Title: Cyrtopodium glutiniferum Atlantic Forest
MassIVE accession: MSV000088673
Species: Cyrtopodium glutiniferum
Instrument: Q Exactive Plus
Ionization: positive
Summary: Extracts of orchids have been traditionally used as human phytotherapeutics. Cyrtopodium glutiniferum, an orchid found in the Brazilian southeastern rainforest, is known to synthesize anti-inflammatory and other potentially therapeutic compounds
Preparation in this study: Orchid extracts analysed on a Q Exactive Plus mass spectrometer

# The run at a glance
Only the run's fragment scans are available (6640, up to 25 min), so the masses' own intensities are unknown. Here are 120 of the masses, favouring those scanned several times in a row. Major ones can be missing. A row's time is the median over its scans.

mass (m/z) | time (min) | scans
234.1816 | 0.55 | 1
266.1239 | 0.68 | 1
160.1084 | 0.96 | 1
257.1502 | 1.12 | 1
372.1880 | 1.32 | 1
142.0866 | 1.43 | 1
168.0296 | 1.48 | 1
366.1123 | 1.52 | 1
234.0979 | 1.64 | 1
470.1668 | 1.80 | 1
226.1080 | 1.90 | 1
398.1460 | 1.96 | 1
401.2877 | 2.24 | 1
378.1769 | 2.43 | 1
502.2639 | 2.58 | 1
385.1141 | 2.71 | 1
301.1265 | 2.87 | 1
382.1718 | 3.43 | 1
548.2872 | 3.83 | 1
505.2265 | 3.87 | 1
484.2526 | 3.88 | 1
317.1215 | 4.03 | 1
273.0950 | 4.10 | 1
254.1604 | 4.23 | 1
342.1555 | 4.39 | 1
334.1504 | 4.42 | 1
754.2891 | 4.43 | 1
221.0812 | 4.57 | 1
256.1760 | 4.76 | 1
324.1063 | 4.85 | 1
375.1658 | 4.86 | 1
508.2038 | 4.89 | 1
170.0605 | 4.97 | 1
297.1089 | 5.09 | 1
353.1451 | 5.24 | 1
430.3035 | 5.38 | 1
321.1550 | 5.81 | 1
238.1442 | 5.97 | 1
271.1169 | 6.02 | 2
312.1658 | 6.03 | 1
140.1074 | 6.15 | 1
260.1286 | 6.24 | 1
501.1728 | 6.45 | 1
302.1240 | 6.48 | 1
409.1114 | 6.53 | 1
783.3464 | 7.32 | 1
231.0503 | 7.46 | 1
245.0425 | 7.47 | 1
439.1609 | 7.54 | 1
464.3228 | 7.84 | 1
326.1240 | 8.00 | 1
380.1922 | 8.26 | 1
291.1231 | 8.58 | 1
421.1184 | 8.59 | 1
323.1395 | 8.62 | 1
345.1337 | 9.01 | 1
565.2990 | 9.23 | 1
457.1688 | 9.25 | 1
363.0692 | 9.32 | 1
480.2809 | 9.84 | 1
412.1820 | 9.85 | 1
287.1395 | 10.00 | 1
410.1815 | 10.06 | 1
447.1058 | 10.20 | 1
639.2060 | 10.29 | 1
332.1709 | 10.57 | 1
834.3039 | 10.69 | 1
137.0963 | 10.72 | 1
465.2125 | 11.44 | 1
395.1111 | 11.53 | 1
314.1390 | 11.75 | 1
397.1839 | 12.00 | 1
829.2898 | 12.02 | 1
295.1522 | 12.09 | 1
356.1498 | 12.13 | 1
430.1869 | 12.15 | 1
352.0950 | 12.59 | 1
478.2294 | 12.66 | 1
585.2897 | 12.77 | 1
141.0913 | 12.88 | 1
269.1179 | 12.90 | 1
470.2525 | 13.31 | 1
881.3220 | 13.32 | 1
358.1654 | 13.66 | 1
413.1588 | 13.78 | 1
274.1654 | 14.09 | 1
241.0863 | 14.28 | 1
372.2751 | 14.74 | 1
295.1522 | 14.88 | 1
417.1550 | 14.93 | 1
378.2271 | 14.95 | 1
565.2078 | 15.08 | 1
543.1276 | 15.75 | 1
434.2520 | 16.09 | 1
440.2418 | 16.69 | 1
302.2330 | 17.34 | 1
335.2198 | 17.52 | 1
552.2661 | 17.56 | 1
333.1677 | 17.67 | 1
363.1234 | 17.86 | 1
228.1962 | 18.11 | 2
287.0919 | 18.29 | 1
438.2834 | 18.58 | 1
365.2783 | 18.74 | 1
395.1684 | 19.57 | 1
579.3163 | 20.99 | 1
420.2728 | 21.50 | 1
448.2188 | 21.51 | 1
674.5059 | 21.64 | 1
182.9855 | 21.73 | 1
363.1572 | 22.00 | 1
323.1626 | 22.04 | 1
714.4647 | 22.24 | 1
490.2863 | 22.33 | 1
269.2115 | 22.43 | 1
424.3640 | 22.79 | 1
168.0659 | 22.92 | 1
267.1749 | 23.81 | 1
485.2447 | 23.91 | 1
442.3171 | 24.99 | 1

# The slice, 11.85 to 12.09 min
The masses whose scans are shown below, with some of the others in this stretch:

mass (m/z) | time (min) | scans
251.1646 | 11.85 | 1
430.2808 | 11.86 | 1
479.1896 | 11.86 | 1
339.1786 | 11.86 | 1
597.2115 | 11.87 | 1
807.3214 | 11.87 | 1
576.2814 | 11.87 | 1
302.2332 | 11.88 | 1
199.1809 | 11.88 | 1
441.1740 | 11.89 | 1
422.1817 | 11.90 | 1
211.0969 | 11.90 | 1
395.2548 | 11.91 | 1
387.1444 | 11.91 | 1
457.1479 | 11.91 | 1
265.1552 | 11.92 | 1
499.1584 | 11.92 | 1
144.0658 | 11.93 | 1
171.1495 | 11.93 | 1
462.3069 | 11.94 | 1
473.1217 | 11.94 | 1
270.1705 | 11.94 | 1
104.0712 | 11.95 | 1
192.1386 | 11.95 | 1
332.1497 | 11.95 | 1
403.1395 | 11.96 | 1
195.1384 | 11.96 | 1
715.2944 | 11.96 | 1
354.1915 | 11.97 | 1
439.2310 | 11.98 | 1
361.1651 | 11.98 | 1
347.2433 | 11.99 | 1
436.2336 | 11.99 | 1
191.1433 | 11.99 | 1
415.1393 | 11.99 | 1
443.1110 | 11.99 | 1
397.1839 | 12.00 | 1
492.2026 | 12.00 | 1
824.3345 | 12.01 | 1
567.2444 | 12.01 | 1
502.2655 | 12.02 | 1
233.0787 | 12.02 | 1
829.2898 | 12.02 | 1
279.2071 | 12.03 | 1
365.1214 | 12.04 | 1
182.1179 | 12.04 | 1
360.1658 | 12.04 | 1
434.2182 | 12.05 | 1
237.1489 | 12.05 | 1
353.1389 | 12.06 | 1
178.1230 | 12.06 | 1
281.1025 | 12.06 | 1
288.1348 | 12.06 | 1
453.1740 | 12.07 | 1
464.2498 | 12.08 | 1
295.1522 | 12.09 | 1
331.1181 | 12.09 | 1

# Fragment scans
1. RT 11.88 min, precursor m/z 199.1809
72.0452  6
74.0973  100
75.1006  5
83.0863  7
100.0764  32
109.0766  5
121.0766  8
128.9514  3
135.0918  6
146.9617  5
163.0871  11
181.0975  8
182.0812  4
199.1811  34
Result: C11H23N2O+; most likely C11H22N2O as [M+H]+. No structure assigned. Estimated probability 0.97. Class: Organic carbonic acids and derivatives.
Fragment ions:
- m/z 72.0452 C3H6NO+ loss of C8H17N
- m/z 74.0973 C4H12N+ loss of C7H11NO
- m/z 83.0863 C6H11+ loss of C5H12N2O
- m/z 100.0764 C5H10NO+ loss of C6H13N
- m/z 109.0766 C6H9N2+
- m/z 199.1811 C11H23N2O+ (precursor)
Structure candidates for C11H22N2O [M+H]+, most likely first:
- 3-cyclohexyl-1,1-diethylurea, CCN(CC)C(=O)NC1CCCCC1 (17%)
- 3-(cyclopentylmethyl)-1,1-diethylurea, CCN(CC)C(=O)NCC1CCCC1 (5%)
- other (78%)

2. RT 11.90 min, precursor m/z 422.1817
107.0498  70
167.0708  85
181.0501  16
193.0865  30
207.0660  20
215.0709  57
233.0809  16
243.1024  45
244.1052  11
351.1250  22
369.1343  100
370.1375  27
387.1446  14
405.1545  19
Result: C21H28NO8+; most likely C21H24O8 as [M+NH4]+. No structure assigned. Estimated probability 0.97.
Fragment ions:
- m/z 107.0498 C7H7O+
- m/z 167.0708 C9H11O3+
- m/z 181.0501 C9H9O4+
- m/z 193.0865 C11H13O3+
- m/z 207.0660 C11H11O4+
- m/z 215.0709 C13H11O3+
- m/z 243.1024 C15H15O3+ loss of C6H13NO5
- m/z 351.1250 C21H19O5+
- m/z 369.1343 C21H21O6+ loss of 2 H2O + NH3

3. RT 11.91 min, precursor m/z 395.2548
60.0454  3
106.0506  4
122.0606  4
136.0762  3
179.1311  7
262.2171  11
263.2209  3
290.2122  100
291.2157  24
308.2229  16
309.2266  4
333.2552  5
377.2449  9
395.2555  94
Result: C21H35N2O5+; most likely C21H34N2O5 as [M+H]+. No structure assigned. Estimated probability 0.73. Class: Carboxylic acids and derivatives.
Fragment ions:
- m/z 122.0606 C7H8NO+
- m/z 262.2171 C17H28NO+ loss of C4H7NO4
- m/z 290.2122 C18H28NO2+ loss of C3H7NO3
- m/z 308.2229 C18H30NO3+ loss of C3H5NO2
- m/z 333.2552 C20H33N2O2+ loss of CH2O3
- m/z 377.2449 C21H33N2O4+ loss of H2O
- m/z 395.2555 C21H35N2O5+ (precursor)

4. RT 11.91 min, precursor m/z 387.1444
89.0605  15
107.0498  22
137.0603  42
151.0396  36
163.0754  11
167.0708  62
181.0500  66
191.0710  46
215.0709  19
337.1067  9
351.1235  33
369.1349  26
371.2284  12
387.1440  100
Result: Appears at about the same time as scan 2, and together they fit one molecule, C21H24O8, as [M+NH4]+ there and [M+H-H2O]+ here. That would make the ion C21H23O7+.
Fragment ions:
- m/z 89.0605 C4H9O2+
- m/z 107.0498 C7H7O+
- m/z 137.0603 C8H9O2+
- m/z 151.0396 C8H7O3+
- m/z 163.0754 C10H11O2+
- m/z 167.0708 C9H11O3+
- m/z 181.0500 C9H9O4+
- m/z 191.0710 C11H11O3+ loss of C10H12O4
- m/z 215.0709 C13H11O3+ loss of C8H12O4
- m/z 351.1235 C21H19O5+ loss of 2 H2O
- m/z 369.1349 C21H21O6+ loss of H2O
- m/z 387.1440 C21H23O7+ (precursor)

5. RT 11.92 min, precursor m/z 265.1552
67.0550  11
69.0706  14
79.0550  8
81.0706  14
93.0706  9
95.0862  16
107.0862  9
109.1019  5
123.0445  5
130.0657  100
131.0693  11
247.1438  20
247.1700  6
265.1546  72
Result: The ion is C14H21N2O3+. Estimated probability 0.98.
Fragment ions:
- m/z 67.0550 C5H7+ loss of C9H14N2O3
- m/z 69.0706 C5H9+ loss of C9H12N2O3
- m/z 79.0550 C6H7+ loss of C8H14N2O3
- m/z 81.0706 C6H9+ loss of C8H12N2O3
- m/z 93.0706 C7H9+ loss of C7H12N2O3
- m/z 95.0862 C7H11+ loss of C7H10N2O3
- m/z 107.0862 C8H11+ loss of C6H10N2O3
- m/z 109.1019 C8H13+ loss of C6H8N2O3
- m/z 123.0445 C7H7O2+ loss of C7H14N2O
- m/z 130.0657 C9H8N+ loss of C5H13NO3
- m/z 265.1546 C14H21N2O3+ (precursor)

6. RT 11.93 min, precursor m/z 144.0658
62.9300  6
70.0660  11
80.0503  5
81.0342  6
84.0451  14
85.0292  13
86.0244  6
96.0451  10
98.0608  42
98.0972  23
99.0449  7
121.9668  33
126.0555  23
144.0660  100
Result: The ion is C6H10NO3+. Estimated probability 1.00.
Fragment ions:
- m/z 70.0660 C4H8N+ loss of C2H2O3
- m/z 80.0503 C5H6N+ loss of CH2O2 + H2O
- m/z 81.0342 C5H5O+ loss of CH5NO2
- m/z 84.0451 C4H6NO+ loss of C2H4O2
- m/z 85.0292 C4H5O2+ loss of C2H5NO
- m/z 86.0244 C3H4NO2+ loss of C3H6O
- m/z 96.0451 C5H6NO+ loss of CH4O2
- m/z 98.0608 C5H8NO+ loss of CH2O2
- m/z 99.0449 C5H7O2+ loss of CH3NO
- m/z 126.0555 C6H8NO2+ loss of H2O
- m/z 144.0660 C6H10NO3+ (precursor)

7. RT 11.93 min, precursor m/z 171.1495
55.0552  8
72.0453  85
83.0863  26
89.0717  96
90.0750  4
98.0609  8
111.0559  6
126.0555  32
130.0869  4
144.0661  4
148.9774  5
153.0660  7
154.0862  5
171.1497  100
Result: C9H19N2O+; most likely C9H18N2O as [M+H]+. No structure assigned. Estimated probability 0.95.
Fragment ions:
- m/z 55.0552 C4H7+ loss of C5H12N2O
- m/z 72.0453 C3H6NO+ loss of C6H13N
- m/z 83.0863 C6H11+ loss of C3H8N2O
- m/z 89.0717 C3H9N2O+ loss of C6H10
- m/z 98.0609 C5H8NO+ loss of C4H11N
- m/z 171.1497 C9H19N2O+ (precursor)
Structure candidates for C9H18N2O [M+H]+, most likely first:
- 3-Cyclohexyl-1,1-dimethylurea, CN(C)C(=O)NC1CCCCC1 (20%)
- other (80%)

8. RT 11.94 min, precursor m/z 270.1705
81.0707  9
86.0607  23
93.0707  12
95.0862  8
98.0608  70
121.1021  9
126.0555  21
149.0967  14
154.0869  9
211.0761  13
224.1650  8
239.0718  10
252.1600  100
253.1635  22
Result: The ion is C14H24NO4+. Estimated probability 0.99.
Fragment ions:
- m/z 81.0707 C6H9+ loss of C8H15NO4
- m/z 86.0607 C4H8NO+ loss of C10H16O3
- m/z 93.0707 C7H9+ loss of C7H15NO4
- m/z 95.0862 C7H11+ loss of C7H13NO4
- m/z 98.0608 C5H8NO+ loss of C9H16O3
- m/z 121.1021 C9H13+ loss of C5H11NO4
- m/z 126.0555 C6H8NO2+ loss of C8H16O2
- m/z 149.0967 C10H13O+ loss of C4H11NO3
- m/z 154.0869 C8H12NO2+ loss of C6H12O2
- m/z 224.1650 C13H22NO2+ loss of CH2O2
- m/z 252.1600 C14H22NO3+ loss of H2O

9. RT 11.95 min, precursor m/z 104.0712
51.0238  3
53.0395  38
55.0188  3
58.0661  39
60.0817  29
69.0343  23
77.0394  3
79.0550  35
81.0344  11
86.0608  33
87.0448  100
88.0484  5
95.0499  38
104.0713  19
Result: C4H10NO2+; most likely C4H9NO2 as [M+H]+. No structure assigned. Estimated probability 0.99.
Fragment ions:
- m/z 58.0661 C3H8N+ loss of CH2O2
- m/z 60.0817 C3H10N+ loss of CO2
- m/z 69.0343 C4H5O+ loss of H2O + NH3
- m/z 86.0608 C4H8NO+ loss of H2O
- m/z 87.0448 C4H7O2+ loss of NH3
- m/z 104.0713 C4H10NO2+ (precursor)
Structure candidates for C4H9NO2 [M+H]+, most likely first:
- gamma-Aminobutyric acid, NCCCC(=O)O (16%)
- other (84%)

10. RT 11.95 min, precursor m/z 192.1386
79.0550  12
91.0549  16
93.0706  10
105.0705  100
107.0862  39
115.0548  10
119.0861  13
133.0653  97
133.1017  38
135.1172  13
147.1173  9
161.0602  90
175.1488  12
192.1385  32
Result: The ion is C12H18NO+. Estimated probability 0.99.
Fragment ions:
- m/z 79.0550 C6H7+ loss of C6H11NO
- m/z 91.0549 C7H7+ loss of C5H11NO
- m/z 93.0706 C7H9+ loss of C5H9NO
- m/z 105.0705 C8H9+ loss of C4H9NO
- m/z 107.0862 C8H11+ loss of C4H7NO
- m/z 115.0548 C9H7+
- m/z 119.0861 C9H11+ loss of C3H7NO
- m/z 133.0653 C9H9O+ loss of C3H9N
- m/z 133.1017 C10H13+ loss of C2H5NO
- m/z 135.1172 C10H15+ loss of C2H3NO
- m/z 147.1173 C11H15+ loss of CH3NO
- m/z 192.1385 C12H18NO+ (precursor)

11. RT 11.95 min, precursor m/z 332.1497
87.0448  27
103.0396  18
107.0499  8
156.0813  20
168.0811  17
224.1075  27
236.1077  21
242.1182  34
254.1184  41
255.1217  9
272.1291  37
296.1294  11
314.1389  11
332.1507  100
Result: C18H22NO5+; most likely C18H21NO5 as [M+H]+. No structure assigned. Estimated probability 0.90.
Fragment ions:
- m/z 87.0448 C4H7O2+
- m/z 103.0396 C4H7O3+
- m/z 107.0499 C7H7O+
- m/z 156.0813 C11H10N+ loss of C7H12O5
- m/z 168.0811 C12H10N+ loss of C6H12O5
- m/z 224.1075 C15H14NO+ loss of C3H8O4
- m/z 236.1077 C16H14NO+
- m/z 242.1182 C15H16NO2+ loss of C3H6O3
- m/z 254.1184 C16H16NO2+ loss of C2H6O3
- m/z 272.1291 C16H18NO3+ loss of C2H4O2
- m/z 296.1294 C18H18NO3+ loss of 2 H2O
- m/z 332.1507 C18H22NO5+ (precursor)

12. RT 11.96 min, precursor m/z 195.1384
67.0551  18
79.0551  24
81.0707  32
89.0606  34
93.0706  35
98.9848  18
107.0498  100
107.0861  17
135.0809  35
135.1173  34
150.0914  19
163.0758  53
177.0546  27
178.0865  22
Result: The ion is C12H19O2+. Estimated probability 1.00.
Fragment ions:
- m/z 67.0551 C5H7+ loss of C7H12O2
- m/z 79.0551 C6H7+ loss of C6H12O2
- m/z 81.0707 C6H9+ loss of C6H10O2
- m/z 93.0706 C7H9+ loss of C5H10O2
- m/z 107.0498 C7H7O+ loss of C5H12O
- m/z 107.0861 C8H11+ loss of C4H8O2
- m/z 135.0809 C9H11O+ loss of C3H8O
- m/z 135.1173 C10H15+ loss of C2H4O2
Structure candidates, most likely first:
- Sedanolide, CCCCC1OC(=O)C2=CCCCC21 as [M+H]+ (20%)
- Dihydrojasmonic Acid, CCCCCC1C(=O)CCC1CC(=O)O as [M+H-H2O]+ (10%)
- Cnidilide, CCCCC1OC(=O)C2C=CCCC12 as [M+H]+ (5%)
- other (65%)

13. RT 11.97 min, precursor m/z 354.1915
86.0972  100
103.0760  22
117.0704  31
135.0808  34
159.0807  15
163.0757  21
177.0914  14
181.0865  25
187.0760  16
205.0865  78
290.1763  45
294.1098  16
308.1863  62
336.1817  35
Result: C18H28NO6+; most likely C18H27NO6 as [M+H]+. No structure assigned. Estimated probability 0.92. Class: Carboxylic acids and derivatives.
Fragment ions:
- m/z 86.0972 C5H12N+
- m/z 103.0760 C5H11O2+
- m/z 117.0704 C9H9+
- m/z 135.0808 C9H11O+
- m/z 159.0807 C11H11O+ loss of C7H17NO5
- m/z 163.0757 C10H11O2+ loss of C8H17NO4
- m/z 177.0914 C11H13O2+ loss of C7H15NO4
- m/z 181.0865 C10H13O3+ loss of C8H15NO3
- m/z 187.0760 C12H11O2+
- m/z 205.0865 C12H13O3+ loss of C6H15NO3
- m/z 290.1763 C17H24NO3+ loss of CH2O2 + H2O
- m/z 308.1863 C17H26NO4+ loss of CH2O2
- m/z 336.1817 C18H26NO5+ loss of H2O
Structure candidates for C18H27NO6 [M+H]+, most likely first:
- CCC(C)C(NC(=O)CC1CCC(=O)C1CC=CCC(=O)O)C(=O)O (47%)
- other (53%)

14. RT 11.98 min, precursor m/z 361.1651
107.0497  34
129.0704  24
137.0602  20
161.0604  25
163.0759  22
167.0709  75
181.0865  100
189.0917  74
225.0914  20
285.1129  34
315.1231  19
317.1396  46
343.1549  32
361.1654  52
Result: The ion is C20H25O6+. Estimated probability 1.00.
Fragment ions:
- m/z 107.0497 C7H7O+
- m/z 129.0704 C10H9+
- m/z 137.0602 C8H9O2+
- m/z 161.0604 C10H9O2+
- m/z 163.0759 C10H11O2+ loss of C10H14O4
- m/z 167.0709 C9H11O3+ loss of C11H14O3
- m/z 181.0865 C10H13O3+ loss of C10H12O3
- m/z 189.0917 C12H13O2+ loss of C8H12O4
- m/z 225.0914 C15H13O2+ loss of C5H12O4
- m/z 285.1129 C17H17O4+ loss of C3H8O2
- m/z 317.1396 C18H21O5+ loss of C2H4O
- m/z 343.1549 C20H23O5+ loss of H2O
- m/z 361.1654 C20H25O6+ (precursor)

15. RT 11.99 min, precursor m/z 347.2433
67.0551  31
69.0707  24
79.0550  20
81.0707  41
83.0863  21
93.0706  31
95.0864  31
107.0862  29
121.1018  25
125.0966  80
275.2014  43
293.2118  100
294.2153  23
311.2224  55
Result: C18H35O6+; most likely C18H34O6 as [M+H]+. No structure assigned. Estimated probability 0.96.
Fragment ions:
- m/z 67.0551 C5H7+
- m/z 69.0707 C5H9+
- m/z 79.0550 C6H7+
- m/z 81.0707 C6H9+
- m/z 83.0863 C6H11+
- m/z 93.0706 C7H9+
- m/z 95.0864 C7H11+
- m/z 107.0862 C8H11+
- m/z 121.1018 C9H13+
- m/z 125.0966 C8H13O+
- m/z 275.2014 C18H27O2+
- m/z 293.2118 C18H29O3+ loss of 3 H2O
- m/z 311.2224 C18H31O4+ loss of 2 H2O

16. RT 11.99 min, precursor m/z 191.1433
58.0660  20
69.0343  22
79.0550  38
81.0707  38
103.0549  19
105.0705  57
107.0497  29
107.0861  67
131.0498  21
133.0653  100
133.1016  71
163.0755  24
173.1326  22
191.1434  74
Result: The ion is C13H19O+. Estimated probability 1.00.
Fragment ions:
- m/z 69.0343 C4H5O+ loss of C9H14
- m/z 79.0550 C6H7+ loss of C7H12O
- m/z 81.0707 C6H9+ loss of C7H10O
- m/z 103.0549 C8H7+ loss of C5H12O
- m/z 105.0705 C8H9+ loss of C5H10O
- m/z 107.0497 C7H7O+ loss of C6H12
- m/z 107.0861 C8H11+ loss of C5H8O
- m/z 133.0653 C9H9O+ loss of C4H10
- m/z 133.1016 C10H13+ loss of C3H6O
- m/z 173.1326 C13H17+ loss of H2O
- m/z 191.1434 C13H19O+ (precursor)

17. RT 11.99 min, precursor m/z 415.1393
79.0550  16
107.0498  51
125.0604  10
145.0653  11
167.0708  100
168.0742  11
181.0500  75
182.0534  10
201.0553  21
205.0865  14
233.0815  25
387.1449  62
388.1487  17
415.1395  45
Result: The ion is C22H23O8+. Estimated probability 0.99.
Fragment ions:
- m/z 79.0550 C6H7+
- m/z 107.0498 C7H7O+
- m/z 125.0604 C7H9O2+
- m/z 145.0653 C10H9O+
- m/z 167.0708 C9H11O3+
- m/z 181.0500 C9H9O4+
- m/z 201.0553 C12H9O3+
- m/z 205.0865 C12H13O3+
- m/z 233.0815 C13H13O4+ loss of C9H10O4
- m/z 387.1449 C21H23O7+ loss of CO
- m/z 415.1395 C22H23O8+ (precursor)
Structure candidates, most likely first:
- COc1cc(C=C(C=O)C(C=O)=Cc2cc(OC)c(O)c(OC)c2)cc(OC)c1O as [M+H]+ (19%)
- C=C(C(=O)c1cc(OC)c(O)c(OC)c1)C(CO)C(=O)c1cc(OC)c(O)c(OC)c1 as [M+H-H2O]+ (7%)
- COc1cc(C2OC(=O)C3C(c4cc(OC)c(O)c(OC)c4)OCC23)cc(OC)c1O as [M+H-H2O]+ (in silico) (4%)
- other (70%)

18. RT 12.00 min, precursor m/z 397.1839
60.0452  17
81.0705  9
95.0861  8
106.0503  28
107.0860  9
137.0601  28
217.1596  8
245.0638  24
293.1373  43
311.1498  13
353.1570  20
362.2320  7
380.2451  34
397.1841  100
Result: C18H30NaO8+; most likely C18H30O8 as [M+Na]+. No structure assigned. Estimated probability 0.92.
Fragment ions:
- m/z 81.0705 C6H9+
- m/z 95.0861 C7H11+
- m/z 107.0860 C8H11+
- m/z 137.0601 C8H9O2+
- m/z 217.1596 C15H21O+
- m/z 245.0638 C8H14NaO7+ loss of C10H16O
- m/z 293.1373 C14H22NaO5+ loss of C4H8O3
- m/z 311.1498 C16H23O6+
- m/z 397.1841 C18H30NaO8+ (precursor)

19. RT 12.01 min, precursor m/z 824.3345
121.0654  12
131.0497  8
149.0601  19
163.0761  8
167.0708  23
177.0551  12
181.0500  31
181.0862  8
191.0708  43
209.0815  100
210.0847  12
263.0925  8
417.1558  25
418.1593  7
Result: C39H54NO18+; most likely C39H50O18 as [M+NH4]+. No structure assigned. Estimated probability 0.95. Class: Lignan glycosides.
Fragment ions:
- m/z 121.0654 C8H9O+
- m/z 131.0497 C9H7O+
- m/z 149.0601 C9H9O2+
- m/z 163.0761 C10H11O2+
- m/z 167.0708 C9H11O3+
- m/z 177.0551 C10H9O3+
- m/z 181.0500 C9H9O4+
- m/z 181.0862 C10H13O3+
- m/z 191.0708 C11H11O3+
- m/z 209.0815 C11H13O4+
- m/z 263.0925 C14H15O5+
- m/z 417.1558 C22H25O8+
Structure candidates for C39H50O18 [M+NH4]+, most likely first:
- COc1cc(C2OCC3C(c4cc(OC)c(OC(CO)C(O)c5cc(OC)c(OC6OC(CO)C(O)C(O)C6O)c(OC)c5)c(OC)c4)OCC23)cc(OC)c1O (9%)
- COc1cc(C(O)C(CO)Oc2c(OC)cc(C3OCC4C(c5cc(OC)c(OC6OC(CO)C(O)C(O)C6O)c(OC)c5)OCC34)cc2OC)cc(OC)c1O (7%)
- other (84%)

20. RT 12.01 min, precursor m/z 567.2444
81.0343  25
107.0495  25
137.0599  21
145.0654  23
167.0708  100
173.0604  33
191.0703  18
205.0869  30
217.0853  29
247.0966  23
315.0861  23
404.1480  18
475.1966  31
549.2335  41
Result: C28H39O12+; most likely C28H38O12 as [M+H]+. No structure assigned. Estimated probability 0.98. Class: Furanoid lignans.
Fragment ions:
- m/z 81.0343 C5H5O+
- m/z 107.0495 C7H7O+
- m/z 137.0599 C8H9O2+
- m/z 145.0654 C10H9O+
- m/z 167.0708 C9H11O3+
- m/z 173.0604 C11H9O2+
- m/z 191.0703 C11H11O3+
- m/z 205.0869 C12H13O3+
- m/z 404.1480 C21H24O8+•
Structure candidates for C28H38O12 [M+H]+, most likely first:
- COc1cc(C2OCC3C(c4cc(OC)c(OC(CO)CO)c(OC)c4)OCC23)cc(OC)c1OC(CO)CO (in silico) (12%)
- other (88%)

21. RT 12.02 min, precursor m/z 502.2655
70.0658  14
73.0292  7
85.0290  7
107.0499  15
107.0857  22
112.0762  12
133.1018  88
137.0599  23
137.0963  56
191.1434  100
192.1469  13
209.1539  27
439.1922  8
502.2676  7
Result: C24H40NO10+; most likely C24H36O10 as [M+NH4]+. No structure assigned. Estimated probability 0.94. Class: Fatty Acyls.
Fragment ions:
- m/z 73.0292 C3H5O2+
- m/z 85.0290 C4H5O2+
- m/z 107.0499 C7H7O+
- m/z 107.0857 C8H11+
- m/z 133.1018 C10H13+
- m/z 137.0599 C8H9O2+
- m/z 137.0963 C9H13O+
- m/z 191.1434 C13H19O+
- m/z 209.1539 C13H21O2+
- m/z 502.2676 C24H40NO10+ (precursor)

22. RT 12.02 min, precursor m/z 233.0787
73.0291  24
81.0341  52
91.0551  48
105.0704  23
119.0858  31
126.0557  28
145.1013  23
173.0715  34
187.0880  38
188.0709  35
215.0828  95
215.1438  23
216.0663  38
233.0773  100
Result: Small ions: 173.0715 C10H9N2O+, 126.0557 C6H8NO2+, 119.0858 C9H11+, 105.0704 C8H9+, 91.0551 C7H7+, 81.0341 C5H5O+, 73.0291 C3H5O2+.

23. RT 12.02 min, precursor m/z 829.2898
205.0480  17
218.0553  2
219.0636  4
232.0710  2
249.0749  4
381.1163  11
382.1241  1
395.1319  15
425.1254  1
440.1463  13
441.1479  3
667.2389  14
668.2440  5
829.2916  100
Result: Comes out with scan 19, and together they fit one molecule, C39H50O18, as [M+NH4]+ there and [M+Na]+ here. So this ion is probably C39H50NaO18+.
Fragment ions:
- m/z 205.0480 C9H10NaO4+
- m/z 218.0553 C10H11NaO4+•
- m/z 219.0636 C10H12NaO4+
- m/z 232.0710 C11H13NaO4+•
- m/z 249.0749 C11H14NaO5+
- m/z 425.1254 C23H21O8+
- m/z 440.1463 C22H25NaO8+•
- m/z 667.2389 C33H40NaO13+ loss of C6H10O5
- m/z 829.2916 C39H50NaO18+ (precursor)
Structure candidates for C39H50O18 [M+Na]+, most likely first:
- COc1cc(C2OCC3C(c4cc(OC)c(OC(CO)C(O)c5cc(OC)c(OC6OC(CO)C(O)C(O)C6O)c(OC)c5)c(OC)c4)OCC23)cc(OC)c1O (19%)
- COc1cc(C2OCC3C(c4cc(OC)c(OC(CO)C(O)c5ccc(OC)c(OC6OC(CO)C(O)C(O)C6O)c5OC)c(OC)c4)OCC23)cc(OC)c1O (in silico) (7%)
- other (74%)

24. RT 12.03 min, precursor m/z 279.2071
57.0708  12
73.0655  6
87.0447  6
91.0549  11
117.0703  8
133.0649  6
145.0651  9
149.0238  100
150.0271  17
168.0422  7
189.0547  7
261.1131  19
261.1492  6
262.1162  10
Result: Best ion formula, uncertain: C16H27N2O2+. Some main peaks are unassigned, so the spectrum may be mixed.

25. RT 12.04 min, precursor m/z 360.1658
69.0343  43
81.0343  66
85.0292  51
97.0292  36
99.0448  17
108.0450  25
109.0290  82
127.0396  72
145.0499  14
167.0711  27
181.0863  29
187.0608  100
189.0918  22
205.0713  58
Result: The ion is C16H26NO8+. Estimated probability 1.00.
Fragment ions:
- m/z 69.0343 C4H5O+
- m/z 81.0343 C5H5O+
- m/z 85.0292 C4H5O2+
- m/z 97.0292 C5H5O2+
- m/z 99.0448 C5H7O2+
- m/z 109.0290 C6H5O2+
- m/z 127.0396 C6H7O3+
- m/z 145.0499 C6H9O4+
- m/z 167.0711 C9H11O3+ loss of C7H15NO5
- m/z 181.0863 C10H13O3+ loss of C6H13NO5
- m/z 187.0608 C8H11O5+ loss of C8H15NO3
- m/z 189.0918 C12H13O2+
- m/z 205.0713 C8H13O6+ loss of C8H13NO2

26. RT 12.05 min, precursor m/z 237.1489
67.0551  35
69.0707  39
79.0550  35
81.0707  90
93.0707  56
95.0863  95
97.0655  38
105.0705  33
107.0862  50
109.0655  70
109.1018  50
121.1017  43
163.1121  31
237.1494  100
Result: The ion is C14H21O3+. Estimated probability 1.00.
Fragment ions:
- m/z 67.0551 C5H7+ loss of C9H14O3
- m/z 69.0707 C5H9+ loss of C9H12O3
- m/z 79.0550 C6H7+ loss of C8H14O3
- m/z 81.0707 C6H9+ loss of C8H12O3
- m/z 93.0707 C7H9+ loss of C7H12O3
- m/z 95.0863 C7H11+ loss of C7H10O3
- m/z 97.0655 C6H9O+ loss of C8H12O2
- m/z 105.0705 C8H9+ loss of C6H12O3
- m/z 107.0862 C8H11+ loss of C6H10O3
- m/z 109.0655 C7H9O+ loss of C7H12O2
- m/z 109.1018 C8H13+ loss of C6H8O3
- m/z 121.1017 C9H13+ loss of C5H8O3
- m/z 163.1121 C11H15O+ loss of C3H6O2
- m/z 237.1494 C14H21O3+ (precursor)

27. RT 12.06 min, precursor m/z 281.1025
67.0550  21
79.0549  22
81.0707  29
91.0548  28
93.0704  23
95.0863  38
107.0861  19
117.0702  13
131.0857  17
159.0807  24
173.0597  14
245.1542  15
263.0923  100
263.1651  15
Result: C14H17O6+; most likely C14H16O6 as [M+H]+. No structure assigned. Estimated probability 0.87.
Fragment ions:
- m/z 67.0550 C5H7+
- m/z 79.0549 C6H7+
- m/z 81.0707 C6H9+
- m/z 91.0548 C7H7+ loss of C7H10O6
- m/z 93.0704 C7H9+ loss of C7H8O6
- m/z 95.0863 C7H11+ loss of C7H6O6
- m/z 107.0861 C8H11+ loss of C6H6O6
- m/z 117.0702 C9H9+ loss of C5H8O6
- m/z 131.0857 C10H11+ loss of C4H6O6
- m/z 159.0807 C11H11O+ loss of C3H6O5
- m/z 173.0597 C11H9O2+ loss of C3H8O4
- m/z 263.0923 C14H15O5+ loss of H2O
Structure candidates for C14H16O6 [M+H]+, most likely first:
- Zhepeiresinol, COc1cc(C2OCC3C(=O)OCC32)cc(OC)c1O (7%)
- CC12OC3(C)C4C(=O)OC1C1(C)OC4(C)C3C(=O)OC21 (4%)
- other (89%)

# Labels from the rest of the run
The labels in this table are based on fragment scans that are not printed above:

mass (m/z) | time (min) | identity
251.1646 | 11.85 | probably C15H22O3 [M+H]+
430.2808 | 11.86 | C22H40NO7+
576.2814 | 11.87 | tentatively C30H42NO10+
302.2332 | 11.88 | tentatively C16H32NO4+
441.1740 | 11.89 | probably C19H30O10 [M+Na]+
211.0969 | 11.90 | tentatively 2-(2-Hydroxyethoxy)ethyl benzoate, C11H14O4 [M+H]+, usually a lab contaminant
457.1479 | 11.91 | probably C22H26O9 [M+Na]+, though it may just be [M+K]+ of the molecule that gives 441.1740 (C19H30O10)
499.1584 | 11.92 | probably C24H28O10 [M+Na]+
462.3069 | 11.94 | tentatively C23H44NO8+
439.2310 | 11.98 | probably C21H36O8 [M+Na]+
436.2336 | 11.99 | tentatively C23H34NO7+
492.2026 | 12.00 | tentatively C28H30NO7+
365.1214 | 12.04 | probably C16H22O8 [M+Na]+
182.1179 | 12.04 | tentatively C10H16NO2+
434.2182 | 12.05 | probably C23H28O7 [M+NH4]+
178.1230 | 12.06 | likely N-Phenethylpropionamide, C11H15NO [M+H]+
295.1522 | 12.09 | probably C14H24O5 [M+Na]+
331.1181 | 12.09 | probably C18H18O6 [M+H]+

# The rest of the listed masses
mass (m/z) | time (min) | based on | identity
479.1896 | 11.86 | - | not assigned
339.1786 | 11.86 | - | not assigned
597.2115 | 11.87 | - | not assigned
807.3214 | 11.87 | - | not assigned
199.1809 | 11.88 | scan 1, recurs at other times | probably C11H22N2O [M+H]+ (perhaps background, or a peak's tail)
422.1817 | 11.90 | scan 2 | probably C21H24O8 [M+NH4]+
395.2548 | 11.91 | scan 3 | probably C21H34N2O5 [M+H]+
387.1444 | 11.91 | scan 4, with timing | probably [M+H-H2O]+ of the molecule that gives 422.1817 (C21H24O8)
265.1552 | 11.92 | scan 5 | C14H21N2O3+
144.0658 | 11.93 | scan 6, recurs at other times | C6H10NO3+ (perhaps background, or a peak's tail)
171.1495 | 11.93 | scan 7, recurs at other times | probably C9H18N2O [M+H]+ (perhaps background, or a peak's tail)
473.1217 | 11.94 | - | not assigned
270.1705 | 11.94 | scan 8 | C14H24NO4+
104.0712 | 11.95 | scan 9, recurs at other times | probably C4H9NO2 [M+H]+ (perhaps background, or a peak's tail)
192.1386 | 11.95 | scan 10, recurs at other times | C12H18NO+ (perhaps background, or a peak's tail)
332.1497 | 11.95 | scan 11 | probably C18H21NO5 [M+H]+
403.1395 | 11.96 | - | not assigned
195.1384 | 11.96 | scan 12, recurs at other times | C12H19O2+ (perhaps background, or a peak's tail)
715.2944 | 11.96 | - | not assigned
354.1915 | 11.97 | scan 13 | probably C18H27NO6 [M+H]+
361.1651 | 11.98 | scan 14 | C20H25O6+
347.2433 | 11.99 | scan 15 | probably C18H34O6 [M+H]+
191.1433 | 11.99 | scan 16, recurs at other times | C13H19O+ (perhaps background, or a peak's tail)
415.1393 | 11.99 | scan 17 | C22H23O8+
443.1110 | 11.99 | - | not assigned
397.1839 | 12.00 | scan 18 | probably C18H30O8 [M+Na]+
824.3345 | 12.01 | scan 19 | probably C39H50O18 [M+NH4]+
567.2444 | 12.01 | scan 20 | probably C28H38O12 [M+H]+
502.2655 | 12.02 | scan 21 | probably C24H36O10 [M+NH4]+
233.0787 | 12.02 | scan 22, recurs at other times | not assigned (perhaps background, or a peak's tail)
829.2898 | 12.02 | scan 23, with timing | probably [M+Na]+ of the molecule that gives 824.3345 (C39H50O18)
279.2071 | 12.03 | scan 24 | tentatively C16H27N2O2+ (the spectrum may be mixed)
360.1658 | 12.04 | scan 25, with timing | probably [M+NH4]+ of the molecule that gives 365.1214 (C16H22O8)
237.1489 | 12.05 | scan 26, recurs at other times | C14H21O3+ (perhaps background, or a peak's tail)
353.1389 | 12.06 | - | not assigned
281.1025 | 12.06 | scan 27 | probably C14H16O6 [M+H]+
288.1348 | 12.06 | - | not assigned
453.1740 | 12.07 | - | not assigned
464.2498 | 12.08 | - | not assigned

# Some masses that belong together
- At 11.90 min, 2 masses probably come from one molecule, C21H24O8: 422.1817 [M+NH4]+ and 387.1444 [M+H-H2O]+.
- At 12.01 min, 2 masses probably come from one molecule, C39H50O18: 824.3345 [M+NH4]+ and 829.2898 [M+Na]+.
- At 12.04 min, 2 masses probably come from one molecule, C16H22O8: 365.1214 [M+Na]+ and 360.1658 [M+NH4]+.